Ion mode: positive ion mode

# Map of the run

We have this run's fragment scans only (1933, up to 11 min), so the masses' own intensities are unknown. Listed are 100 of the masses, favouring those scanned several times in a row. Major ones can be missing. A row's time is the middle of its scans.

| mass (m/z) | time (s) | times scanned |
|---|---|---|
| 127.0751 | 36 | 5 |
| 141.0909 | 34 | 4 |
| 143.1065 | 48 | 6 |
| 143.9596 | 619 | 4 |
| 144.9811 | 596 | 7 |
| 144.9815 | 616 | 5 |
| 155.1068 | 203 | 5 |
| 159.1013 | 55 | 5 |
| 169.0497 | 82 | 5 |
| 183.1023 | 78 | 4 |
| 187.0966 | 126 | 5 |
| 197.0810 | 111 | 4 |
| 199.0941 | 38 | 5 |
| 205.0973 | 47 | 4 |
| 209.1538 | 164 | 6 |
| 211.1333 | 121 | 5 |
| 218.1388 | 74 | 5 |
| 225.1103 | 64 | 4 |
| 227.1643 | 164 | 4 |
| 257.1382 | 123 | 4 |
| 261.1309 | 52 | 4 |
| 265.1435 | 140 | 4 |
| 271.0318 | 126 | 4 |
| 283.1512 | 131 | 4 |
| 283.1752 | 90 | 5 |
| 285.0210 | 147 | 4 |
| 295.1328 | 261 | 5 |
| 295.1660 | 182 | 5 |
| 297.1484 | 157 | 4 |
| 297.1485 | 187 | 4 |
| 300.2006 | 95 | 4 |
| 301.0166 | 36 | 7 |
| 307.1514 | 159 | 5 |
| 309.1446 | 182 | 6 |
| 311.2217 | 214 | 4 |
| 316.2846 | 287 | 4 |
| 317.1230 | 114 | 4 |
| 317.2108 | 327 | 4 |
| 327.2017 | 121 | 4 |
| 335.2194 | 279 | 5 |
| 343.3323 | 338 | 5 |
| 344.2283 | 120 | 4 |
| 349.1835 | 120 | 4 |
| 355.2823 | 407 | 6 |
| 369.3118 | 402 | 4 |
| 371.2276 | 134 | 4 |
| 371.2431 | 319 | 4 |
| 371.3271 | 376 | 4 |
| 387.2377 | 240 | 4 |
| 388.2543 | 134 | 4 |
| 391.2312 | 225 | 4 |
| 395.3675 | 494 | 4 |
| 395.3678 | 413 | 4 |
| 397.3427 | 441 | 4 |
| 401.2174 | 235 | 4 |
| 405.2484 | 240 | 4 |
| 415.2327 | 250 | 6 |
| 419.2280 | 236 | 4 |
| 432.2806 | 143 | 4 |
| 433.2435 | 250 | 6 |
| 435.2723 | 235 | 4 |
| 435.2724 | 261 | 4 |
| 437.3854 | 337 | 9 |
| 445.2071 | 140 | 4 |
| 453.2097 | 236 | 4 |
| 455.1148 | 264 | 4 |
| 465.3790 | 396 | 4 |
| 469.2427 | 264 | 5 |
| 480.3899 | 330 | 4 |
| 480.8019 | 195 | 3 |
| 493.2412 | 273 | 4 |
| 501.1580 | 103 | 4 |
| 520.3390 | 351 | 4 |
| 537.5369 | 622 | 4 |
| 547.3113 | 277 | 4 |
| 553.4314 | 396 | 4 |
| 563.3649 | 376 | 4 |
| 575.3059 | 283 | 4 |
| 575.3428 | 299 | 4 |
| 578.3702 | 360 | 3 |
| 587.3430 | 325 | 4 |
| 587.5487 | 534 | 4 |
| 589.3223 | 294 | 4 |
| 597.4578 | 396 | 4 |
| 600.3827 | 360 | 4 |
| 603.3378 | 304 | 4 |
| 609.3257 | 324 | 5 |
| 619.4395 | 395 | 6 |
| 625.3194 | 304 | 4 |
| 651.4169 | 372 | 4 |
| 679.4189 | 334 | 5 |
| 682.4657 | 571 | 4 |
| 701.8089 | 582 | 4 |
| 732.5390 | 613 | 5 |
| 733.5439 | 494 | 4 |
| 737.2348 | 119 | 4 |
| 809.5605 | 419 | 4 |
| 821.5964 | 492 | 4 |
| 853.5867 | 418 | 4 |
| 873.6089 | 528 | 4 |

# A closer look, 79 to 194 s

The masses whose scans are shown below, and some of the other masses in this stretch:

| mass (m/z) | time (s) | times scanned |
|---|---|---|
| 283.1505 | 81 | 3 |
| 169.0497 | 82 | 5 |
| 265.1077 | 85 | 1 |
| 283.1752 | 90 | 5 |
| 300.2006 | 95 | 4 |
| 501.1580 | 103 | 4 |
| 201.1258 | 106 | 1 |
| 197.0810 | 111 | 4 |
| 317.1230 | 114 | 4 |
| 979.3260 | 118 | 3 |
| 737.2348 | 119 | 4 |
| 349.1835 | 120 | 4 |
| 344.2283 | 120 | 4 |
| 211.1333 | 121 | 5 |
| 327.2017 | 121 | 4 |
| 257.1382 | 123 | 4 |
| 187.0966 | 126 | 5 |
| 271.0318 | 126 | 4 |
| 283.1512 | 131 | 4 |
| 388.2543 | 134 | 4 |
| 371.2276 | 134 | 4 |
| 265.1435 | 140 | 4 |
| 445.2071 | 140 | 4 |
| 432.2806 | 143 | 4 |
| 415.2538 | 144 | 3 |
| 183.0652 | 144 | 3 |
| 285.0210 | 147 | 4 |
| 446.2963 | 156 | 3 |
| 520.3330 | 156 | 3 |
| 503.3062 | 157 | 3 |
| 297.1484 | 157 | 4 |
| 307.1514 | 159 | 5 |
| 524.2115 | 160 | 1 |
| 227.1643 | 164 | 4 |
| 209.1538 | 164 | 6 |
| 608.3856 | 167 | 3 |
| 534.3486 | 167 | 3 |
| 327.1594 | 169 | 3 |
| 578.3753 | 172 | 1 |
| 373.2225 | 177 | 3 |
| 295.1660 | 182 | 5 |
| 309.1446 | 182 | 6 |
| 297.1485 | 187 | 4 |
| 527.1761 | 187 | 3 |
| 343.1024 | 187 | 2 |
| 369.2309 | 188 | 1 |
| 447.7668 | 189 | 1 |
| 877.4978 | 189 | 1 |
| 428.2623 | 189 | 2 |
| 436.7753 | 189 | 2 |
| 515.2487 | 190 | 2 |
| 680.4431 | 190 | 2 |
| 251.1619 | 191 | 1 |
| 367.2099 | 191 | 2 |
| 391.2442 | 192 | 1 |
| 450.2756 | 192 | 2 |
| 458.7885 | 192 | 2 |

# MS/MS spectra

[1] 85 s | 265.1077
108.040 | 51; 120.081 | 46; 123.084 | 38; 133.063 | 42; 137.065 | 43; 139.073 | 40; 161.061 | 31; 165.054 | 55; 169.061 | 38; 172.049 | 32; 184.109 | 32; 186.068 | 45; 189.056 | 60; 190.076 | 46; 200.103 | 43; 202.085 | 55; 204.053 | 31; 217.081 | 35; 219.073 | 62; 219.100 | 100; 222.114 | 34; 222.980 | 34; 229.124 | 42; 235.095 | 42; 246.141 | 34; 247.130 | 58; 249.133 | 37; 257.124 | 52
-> Losses from the precursor: C2H5NO2 to 190.076. By mass alone: 120.081 C8H10N+. Commonly read as 120.081 (phenylalanine immonium), though other structures fit.

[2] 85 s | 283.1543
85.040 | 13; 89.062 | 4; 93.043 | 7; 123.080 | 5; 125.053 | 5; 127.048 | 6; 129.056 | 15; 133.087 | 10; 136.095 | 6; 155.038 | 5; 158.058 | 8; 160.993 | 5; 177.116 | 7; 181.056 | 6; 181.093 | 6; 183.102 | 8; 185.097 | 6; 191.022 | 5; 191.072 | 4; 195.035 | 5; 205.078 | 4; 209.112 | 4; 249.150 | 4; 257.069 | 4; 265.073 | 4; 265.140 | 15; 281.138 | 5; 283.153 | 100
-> Ion formula C15H23O5+; adduct and structure open. A better scan would help confirm this.

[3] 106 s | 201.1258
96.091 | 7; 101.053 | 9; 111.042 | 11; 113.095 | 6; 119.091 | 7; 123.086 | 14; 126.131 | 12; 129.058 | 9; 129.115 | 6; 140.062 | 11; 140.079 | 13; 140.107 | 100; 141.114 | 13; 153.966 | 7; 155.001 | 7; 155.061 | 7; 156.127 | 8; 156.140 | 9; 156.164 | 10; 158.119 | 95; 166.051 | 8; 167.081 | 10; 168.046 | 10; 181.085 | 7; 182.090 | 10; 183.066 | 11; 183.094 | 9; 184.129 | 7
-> No confident match or formula.

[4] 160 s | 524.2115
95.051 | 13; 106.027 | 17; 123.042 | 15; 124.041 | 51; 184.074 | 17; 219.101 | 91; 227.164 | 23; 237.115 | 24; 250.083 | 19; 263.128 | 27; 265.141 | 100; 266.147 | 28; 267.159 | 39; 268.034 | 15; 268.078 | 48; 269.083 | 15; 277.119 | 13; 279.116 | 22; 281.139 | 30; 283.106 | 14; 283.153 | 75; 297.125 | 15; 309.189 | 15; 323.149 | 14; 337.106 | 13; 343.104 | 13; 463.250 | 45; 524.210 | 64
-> No confident match or formula.

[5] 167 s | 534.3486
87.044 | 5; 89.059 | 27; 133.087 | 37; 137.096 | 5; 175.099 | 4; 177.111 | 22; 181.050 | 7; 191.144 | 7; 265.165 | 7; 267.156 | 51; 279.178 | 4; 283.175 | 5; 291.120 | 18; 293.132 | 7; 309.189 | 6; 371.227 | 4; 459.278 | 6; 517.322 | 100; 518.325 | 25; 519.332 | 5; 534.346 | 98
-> Best ion formula, uncertain: C23H52NO12+. A better scan would help confirm this. (p = 0.73).
Annotated peaks:
87.044: C4H7O2+
89.059: C4H9O2+
137.096: C9H13O+
181.050: C9H9O4+
191.144: C13H19O+
265.165: C12H25O6+
283.175: C12H27O7+
371.227: C16H35O9+ (C7H17NO3 lost)
459.278: C20H43O11+ (C3H9NO lost)
517.322: C23H49O12+ (NH3 lost)
534.346: C23H52NO12+ precursor
Chance of each structure for C23H48O12 [M+NH4]+:
COCCOCCOCCOCCOCCOCCOCCOCCOCCOCCOCCO (24%)
OCCOCCCOCCOCCOCCOCCOCCOCCOCCOCCOCCO (in silico) (4%)
other (72%)

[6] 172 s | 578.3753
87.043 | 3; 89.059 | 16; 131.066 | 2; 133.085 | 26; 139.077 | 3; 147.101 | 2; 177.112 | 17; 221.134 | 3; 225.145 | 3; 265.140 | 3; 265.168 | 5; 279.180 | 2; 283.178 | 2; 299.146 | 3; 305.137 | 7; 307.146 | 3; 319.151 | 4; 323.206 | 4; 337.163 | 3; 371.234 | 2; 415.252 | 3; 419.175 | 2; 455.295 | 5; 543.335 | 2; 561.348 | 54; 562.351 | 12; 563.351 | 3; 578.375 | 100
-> Likely formula C25H52O13 ([M+NH4]+, ion C25H56NO13+). (p = 0.75). Class: Organooxygen compounds.
Annotated peaks:
87.043: C4H7O2+
89.059: C4H9O2+
147.101: C7H15O3+
279.180: C13H27O6+
415.252: C18H39O10+ (C7H17NO3 lost)
543.335: C25H51O12+ (H2O + NH3 lost)
561.348: C25H53O13+ (NH3 lost)
578.375: C25H56NO13+ precursor
Chance of each structure for C25H52O13 [M+NH4]+:
OCCOCCOCCOCCOCCOCCCOCCOCCOCCOCCOCCOCCO (in silico) (21%)
other (79%)

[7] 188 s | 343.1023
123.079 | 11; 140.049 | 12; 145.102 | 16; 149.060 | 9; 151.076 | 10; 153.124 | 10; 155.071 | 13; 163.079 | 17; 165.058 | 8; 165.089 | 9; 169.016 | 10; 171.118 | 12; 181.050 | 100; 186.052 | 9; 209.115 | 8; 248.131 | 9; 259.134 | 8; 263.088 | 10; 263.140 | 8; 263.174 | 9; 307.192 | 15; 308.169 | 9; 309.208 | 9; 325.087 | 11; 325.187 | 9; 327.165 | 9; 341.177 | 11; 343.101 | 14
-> Best ion formula, uncertain: C15H19O9+. (p = 0.81).
Annotated peaks:
123.079: C8H11O+
149.060: C9H9O2+ (C6H10O7 lost)
151.076: C9H11O2+ (C6H8O7 lost)
155.071: C8H11O3+ (C7H8O6 lost)
181.050: C9H9O4+ (C6H10O5 lost)
343.101: C15H19O9+ precursor

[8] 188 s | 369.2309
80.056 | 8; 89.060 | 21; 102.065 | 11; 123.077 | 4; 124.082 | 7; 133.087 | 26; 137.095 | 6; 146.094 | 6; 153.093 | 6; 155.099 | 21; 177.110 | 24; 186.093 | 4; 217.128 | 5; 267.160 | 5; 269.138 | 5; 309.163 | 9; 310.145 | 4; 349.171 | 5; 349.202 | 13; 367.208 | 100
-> Best ion formula, uncertain: C17H37O6S+. This spectrum alone may not be enough to confirm it. Some main peaks are unassigned, so the spectrum may be mixed.

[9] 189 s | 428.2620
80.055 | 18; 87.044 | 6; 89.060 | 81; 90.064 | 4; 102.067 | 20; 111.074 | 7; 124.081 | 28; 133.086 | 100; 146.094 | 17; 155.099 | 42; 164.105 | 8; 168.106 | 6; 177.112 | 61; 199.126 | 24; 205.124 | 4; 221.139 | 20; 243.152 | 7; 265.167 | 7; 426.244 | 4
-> Best ion formula, uncertain: C22H38NO7+. A better scan would help confirm this. (p = 0.76).
Annotated peaks:
87.044: C4H7O2+
89.060: C4H9O2+
221.139: C10H21O5+

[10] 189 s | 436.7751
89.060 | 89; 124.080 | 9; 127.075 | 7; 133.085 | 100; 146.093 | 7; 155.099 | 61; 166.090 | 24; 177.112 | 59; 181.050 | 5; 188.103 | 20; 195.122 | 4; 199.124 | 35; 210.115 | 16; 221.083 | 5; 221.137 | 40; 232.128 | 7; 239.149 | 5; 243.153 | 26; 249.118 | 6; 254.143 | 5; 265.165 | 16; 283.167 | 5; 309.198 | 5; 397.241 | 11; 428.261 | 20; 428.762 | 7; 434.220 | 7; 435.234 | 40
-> By mass alone: 127.075 C7H11O2+, 89.060 C4H9O2+. Commonly read as 89.060 (polyethylene glycol unit), though other structures fit.

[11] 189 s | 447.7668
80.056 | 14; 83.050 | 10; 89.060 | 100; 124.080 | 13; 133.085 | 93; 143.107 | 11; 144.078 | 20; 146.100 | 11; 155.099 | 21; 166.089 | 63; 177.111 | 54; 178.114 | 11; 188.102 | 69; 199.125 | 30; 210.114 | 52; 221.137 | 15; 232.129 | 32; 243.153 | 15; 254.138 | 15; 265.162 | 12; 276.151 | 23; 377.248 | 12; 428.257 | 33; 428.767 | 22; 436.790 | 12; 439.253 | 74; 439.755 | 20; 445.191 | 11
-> By mass alone: 143.107 C8H15O2+, 89.060 C4H9O2+. Commonly read as 89.060 (polyethylene glycol unit), though other structures fit.

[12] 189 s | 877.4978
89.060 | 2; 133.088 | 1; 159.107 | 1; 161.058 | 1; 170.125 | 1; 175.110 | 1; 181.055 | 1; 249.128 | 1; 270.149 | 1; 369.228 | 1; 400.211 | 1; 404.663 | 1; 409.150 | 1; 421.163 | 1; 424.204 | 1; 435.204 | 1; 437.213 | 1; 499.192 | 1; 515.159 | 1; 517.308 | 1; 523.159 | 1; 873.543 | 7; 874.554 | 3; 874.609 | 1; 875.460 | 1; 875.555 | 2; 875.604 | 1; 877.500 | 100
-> Best ion formula, uncertain: C38H78NaO20+. This ion alone may not settle the call.

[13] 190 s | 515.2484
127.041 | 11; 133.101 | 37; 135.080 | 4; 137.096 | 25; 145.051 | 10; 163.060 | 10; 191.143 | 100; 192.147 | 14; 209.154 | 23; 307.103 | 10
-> Likely formula C25H38O11 ([M+H]+, ion C25H39O11+). (p = 0.85).
Annotated peaks:
135.080: C9H11O+
137.096: C9H13O+
163.060: C6H11O5+
191.143: C13H19O+
209.154: C13H21O2+
307.103: C12H19O9+
Chance of each structure for C25H38O11 [M+H]+:
CC1=CC(=O)CC(C)(C)C1C=CC(C)OC1OC(CO)C(O)C(OC(=O)CC(C)(O)CC(=O)O)C1O (in silico) (9%)
CC1=CC(=O)CC(C)(C)C1C=CC(C)OC1OC(COC(=O)CC(C)(O)CC(=O)O)C(O)C(O)C1O (in silico) (9%)
other (82%)

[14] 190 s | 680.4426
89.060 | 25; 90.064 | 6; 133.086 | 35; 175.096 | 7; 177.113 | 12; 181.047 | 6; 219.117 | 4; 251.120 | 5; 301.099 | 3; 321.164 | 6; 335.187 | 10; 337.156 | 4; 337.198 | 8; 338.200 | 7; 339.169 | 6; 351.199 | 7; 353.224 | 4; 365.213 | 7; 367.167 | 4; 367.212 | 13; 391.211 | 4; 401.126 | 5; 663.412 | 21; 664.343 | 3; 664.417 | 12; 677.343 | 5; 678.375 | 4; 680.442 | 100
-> Best ion formula, uncertain: C30H66NO15+. (p = 0.58).
Annotated peaks:
89.060: C4H9O2+
175.096: C8H15O4+
219.117: C17H15+
321.164: C25H21+
335.187: C22H25NO2+•
339.169: C17H25NO6+•
367.212: C20H31O6+
680.442: C30H66NO15+ precursor

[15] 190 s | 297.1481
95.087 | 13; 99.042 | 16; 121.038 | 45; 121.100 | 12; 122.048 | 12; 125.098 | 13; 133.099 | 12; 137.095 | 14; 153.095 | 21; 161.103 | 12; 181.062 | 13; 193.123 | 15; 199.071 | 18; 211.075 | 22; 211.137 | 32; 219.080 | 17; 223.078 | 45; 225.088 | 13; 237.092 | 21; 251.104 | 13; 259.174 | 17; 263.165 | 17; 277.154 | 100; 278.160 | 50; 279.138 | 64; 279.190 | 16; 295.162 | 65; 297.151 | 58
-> Losses from the precursor: H2O to 279.138.

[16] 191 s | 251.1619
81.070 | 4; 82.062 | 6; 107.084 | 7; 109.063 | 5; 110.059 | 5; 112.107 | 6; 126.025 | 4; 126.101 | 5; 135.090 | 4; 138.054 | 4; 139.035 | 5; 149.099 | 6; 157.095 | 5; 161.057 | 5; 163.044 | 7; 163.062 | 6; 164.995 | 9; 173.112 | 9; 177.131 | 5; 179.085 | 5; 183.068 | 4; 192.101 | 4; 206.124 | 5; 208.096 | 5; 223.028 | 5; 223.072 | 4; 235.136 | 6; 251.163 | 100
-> Best ion formula, uncertain: C13H24NaO3+. A better scan would help confirm this.

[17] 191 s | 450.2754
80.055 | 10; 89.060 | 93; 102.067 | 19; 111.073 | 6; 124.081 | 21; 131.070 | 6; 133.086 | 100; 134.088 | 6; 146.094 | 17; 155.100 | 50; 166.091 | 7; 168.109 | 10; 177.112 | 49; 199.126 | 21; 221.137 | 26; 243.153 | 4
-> By mass alone: 131.070 C6H11O3+, 89.060 C4H9O2+. Commonly read as 89.060 (polyethylene glycol unit), though other structures fit.

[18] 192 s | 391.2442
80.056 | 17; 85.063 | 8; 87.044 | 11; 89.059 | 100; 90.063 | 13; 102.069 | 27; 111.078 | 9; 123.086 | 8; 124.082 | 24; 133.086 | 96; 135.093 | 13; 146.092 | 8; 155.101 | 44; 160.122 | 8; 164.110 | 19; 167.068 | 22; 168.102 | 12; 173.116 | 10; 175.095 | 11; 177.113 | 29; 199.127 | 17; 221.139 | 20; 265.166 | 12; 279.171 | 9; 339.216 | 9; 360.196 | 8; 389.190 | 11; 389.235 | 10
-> By mass alone: 146.092 C5H12N3O2+, 87.044 C4H7O2+.

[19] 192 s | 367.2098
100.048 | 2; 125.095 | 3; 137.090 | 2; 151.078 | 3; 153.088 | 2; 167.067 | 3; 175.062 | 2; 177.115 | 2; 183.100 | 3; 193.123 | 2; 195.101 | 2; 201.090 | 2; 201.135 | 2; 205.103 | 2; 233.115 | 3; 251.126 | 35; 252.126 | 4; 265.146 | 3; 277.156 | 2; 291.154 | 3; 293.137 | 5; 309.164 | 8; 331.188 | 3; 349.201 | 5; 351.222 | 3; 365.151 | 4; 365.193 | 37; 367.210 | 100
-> Ion formula C18H32NaO6+; adduct and structure open. A better scan would help confirm this.

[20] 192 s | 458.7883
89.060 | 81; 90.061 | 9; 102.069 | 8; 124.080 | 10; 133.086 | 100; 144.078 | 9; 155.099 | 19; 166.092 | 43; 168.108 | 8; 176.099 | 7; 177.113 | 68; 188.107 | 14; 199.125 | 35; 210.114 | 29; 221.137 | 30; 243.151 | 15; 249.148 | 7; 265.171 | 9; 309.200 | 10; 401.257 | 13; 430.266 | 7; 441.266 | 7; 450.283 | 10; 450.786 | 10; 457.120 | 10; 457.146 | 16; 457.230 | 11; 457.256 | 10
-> By mass alone: 89.060 C4H9O2+. Commonly read as 89.060 (polyethylene glycol unit), though other structures fit.

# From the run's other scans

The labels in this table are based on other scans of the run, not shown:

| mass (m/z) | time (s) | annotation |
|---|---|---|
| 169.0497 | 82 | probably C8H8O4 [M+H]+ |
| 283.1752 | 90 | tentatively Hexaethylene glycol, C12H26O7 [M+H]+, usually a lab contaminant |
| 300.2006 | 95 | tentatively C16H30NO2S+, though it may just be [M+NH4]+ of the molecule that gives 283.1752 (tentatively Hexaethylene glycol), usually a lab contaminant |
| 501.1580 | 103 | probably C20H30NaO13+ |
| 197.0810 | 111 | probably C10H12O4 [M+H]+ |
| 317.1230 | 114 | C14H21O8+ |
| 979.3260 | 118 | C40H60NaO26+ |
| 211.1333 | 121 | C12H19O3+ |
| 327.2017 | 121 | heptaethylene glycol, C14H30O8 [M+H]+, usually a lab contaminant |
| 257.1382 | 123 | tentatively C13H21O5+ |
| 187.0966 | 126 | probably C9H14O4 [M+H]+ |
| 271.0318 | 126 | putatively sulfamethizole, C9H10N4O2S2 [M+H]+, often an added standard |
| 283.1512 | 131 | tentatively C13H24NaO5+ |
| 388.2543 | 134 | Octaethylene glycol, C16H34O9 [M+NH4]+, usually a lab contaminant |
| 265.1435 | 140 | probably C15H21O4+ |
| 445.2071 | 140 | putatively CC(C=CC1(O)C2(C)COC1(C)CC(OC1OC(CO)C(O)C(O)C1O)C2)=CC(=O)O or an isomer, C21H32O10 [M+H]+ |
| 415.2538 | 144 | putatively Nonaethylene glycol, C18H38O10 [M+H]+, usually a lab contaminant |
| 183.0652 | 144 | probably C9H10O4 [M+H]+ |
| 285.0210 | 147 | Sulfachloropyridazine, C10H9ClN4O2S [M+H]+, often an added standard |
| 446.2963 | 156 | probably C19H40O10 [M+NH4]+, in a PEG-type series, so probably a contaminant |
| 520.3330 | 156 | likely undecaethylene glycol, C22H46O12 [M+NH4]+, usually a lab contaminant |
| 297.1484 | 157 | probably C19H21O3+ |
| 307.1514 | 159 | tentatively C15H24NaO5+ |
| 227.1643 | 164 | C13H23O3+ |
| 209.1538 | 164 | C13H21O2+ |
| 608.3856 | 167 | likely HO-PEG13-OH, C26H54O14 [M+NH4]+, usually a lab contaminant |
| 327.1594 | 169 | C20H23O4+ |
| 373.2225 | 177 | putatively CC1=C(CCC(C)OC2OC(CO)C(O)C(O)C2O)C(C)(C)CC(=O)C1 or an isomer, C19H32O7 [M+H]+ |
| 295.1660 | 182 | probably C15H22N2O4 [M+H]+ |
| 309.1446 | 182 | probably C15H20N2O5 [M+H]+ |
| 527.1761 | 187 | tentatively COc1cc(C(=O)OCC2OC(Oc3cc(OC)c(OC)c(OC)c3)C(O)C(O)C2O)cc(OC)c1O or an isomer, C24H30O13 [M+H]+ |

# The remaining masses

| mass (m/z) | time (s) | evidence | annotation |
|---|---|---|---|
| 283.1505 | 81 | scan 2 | probably C15H23O5+ |
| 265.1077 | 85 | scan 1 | not assigned |
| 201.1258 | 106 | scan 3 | not assigned |
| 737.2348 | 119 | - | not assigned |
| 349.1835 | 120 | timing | probably [M+Na]+ of the molecule that gives 327.2017 (heptaethylene glycol), usually a lab contaminant |
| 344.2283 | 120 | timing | probably [M+NH4]+ of the molecule that gives 327.2017 (heptaethylene glycol), usually a lab contaminant |
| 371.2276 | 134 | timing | probably [M+H]+ of the molecule that gives 388.2543 (Octaethylene glycol), usually a lab contaminant |
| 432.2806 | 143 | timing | probably [M+NH4]+ of the molecule that gives 415.2538 (putatively Nonaethylene glycol), usually a lab contaminant |
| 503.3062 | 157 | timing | probably [M+H]+ of the molecule that gives 520.3330 (likely undecaethylene glycol), usually a lab contaminant |
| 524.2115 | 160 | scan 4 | not assigned |
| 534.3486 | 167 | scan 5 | tentatively C23H52NO12+, in a PEG-type series, so probably a contaminant |
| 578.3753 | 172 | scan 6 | probably C25H52O13 [M+NH4]+, in a PEG-type series, so probably a contaminant |
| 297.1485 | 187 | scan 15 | not assigned |
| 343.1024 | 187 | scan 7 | tentatively C15H19O9+ |
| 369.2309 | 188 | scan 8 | tentatively C17H37O6S+ (the spectrum may be mixed) |
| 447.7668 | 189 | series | probably an ethoxylated polymer, in a series with steps of C2H4O |
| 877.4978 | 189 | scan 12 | tentatively C38H78NaO20+ |
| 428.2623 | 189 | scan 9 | tentatively C22H38NO7+, in a PEG-type series, so probably a contaminant |
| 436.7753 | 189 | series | probably an ethoxylated polymer, in a series with steps of C2H4O |
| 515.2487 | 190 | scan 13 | probably C25H38O11 [M+H]+ |
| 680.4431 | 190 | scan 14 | tentatively C30H66NO15+, in a PEG-type series, so probably a contaminant |
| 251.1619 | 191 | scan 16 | tentatively C13H24NaO3+ |
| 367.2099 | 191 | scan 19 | probably C18H32NaO6+ |
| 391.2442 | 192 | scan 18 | not assigned |
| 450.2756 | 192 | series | probably an ethoxylated polymer, in a series with steps of C2H4O |
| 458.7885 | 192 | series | probably an ethoxylated polymer, in a series with steps of C2H4O |

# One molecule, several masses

- At 121 s, 3 masses probably come from one molecule, heptaethylene glycol (C14H30O8), usually a lab contaminant: 327.2017 [M+H]+, 349.1835 [M+Na]+ and 344.2283 [M+NH4]+.
- At 134 s, 2 masses probably come from one molecule, Octaethylene glycol (C16H34O9), usually a lab contaminant: 388.2543 [M+NH4]+ and 371.2276 [M+H]+.
- At 144 s, 2 masses probably come from one molecule, putatively Nonaethylene glycol (C18H38O10), usually a lab contaminant: 415.2538 [M+H]+ and 432.2806 [M+NH4]+.
- At 156 s, 2 masses probably come from one molecule, likely undecaethylene glycol (C22H46O12), usually a lab contaminant: 520.3330 [M+NH4]+ and 503.3062 [M+H]+.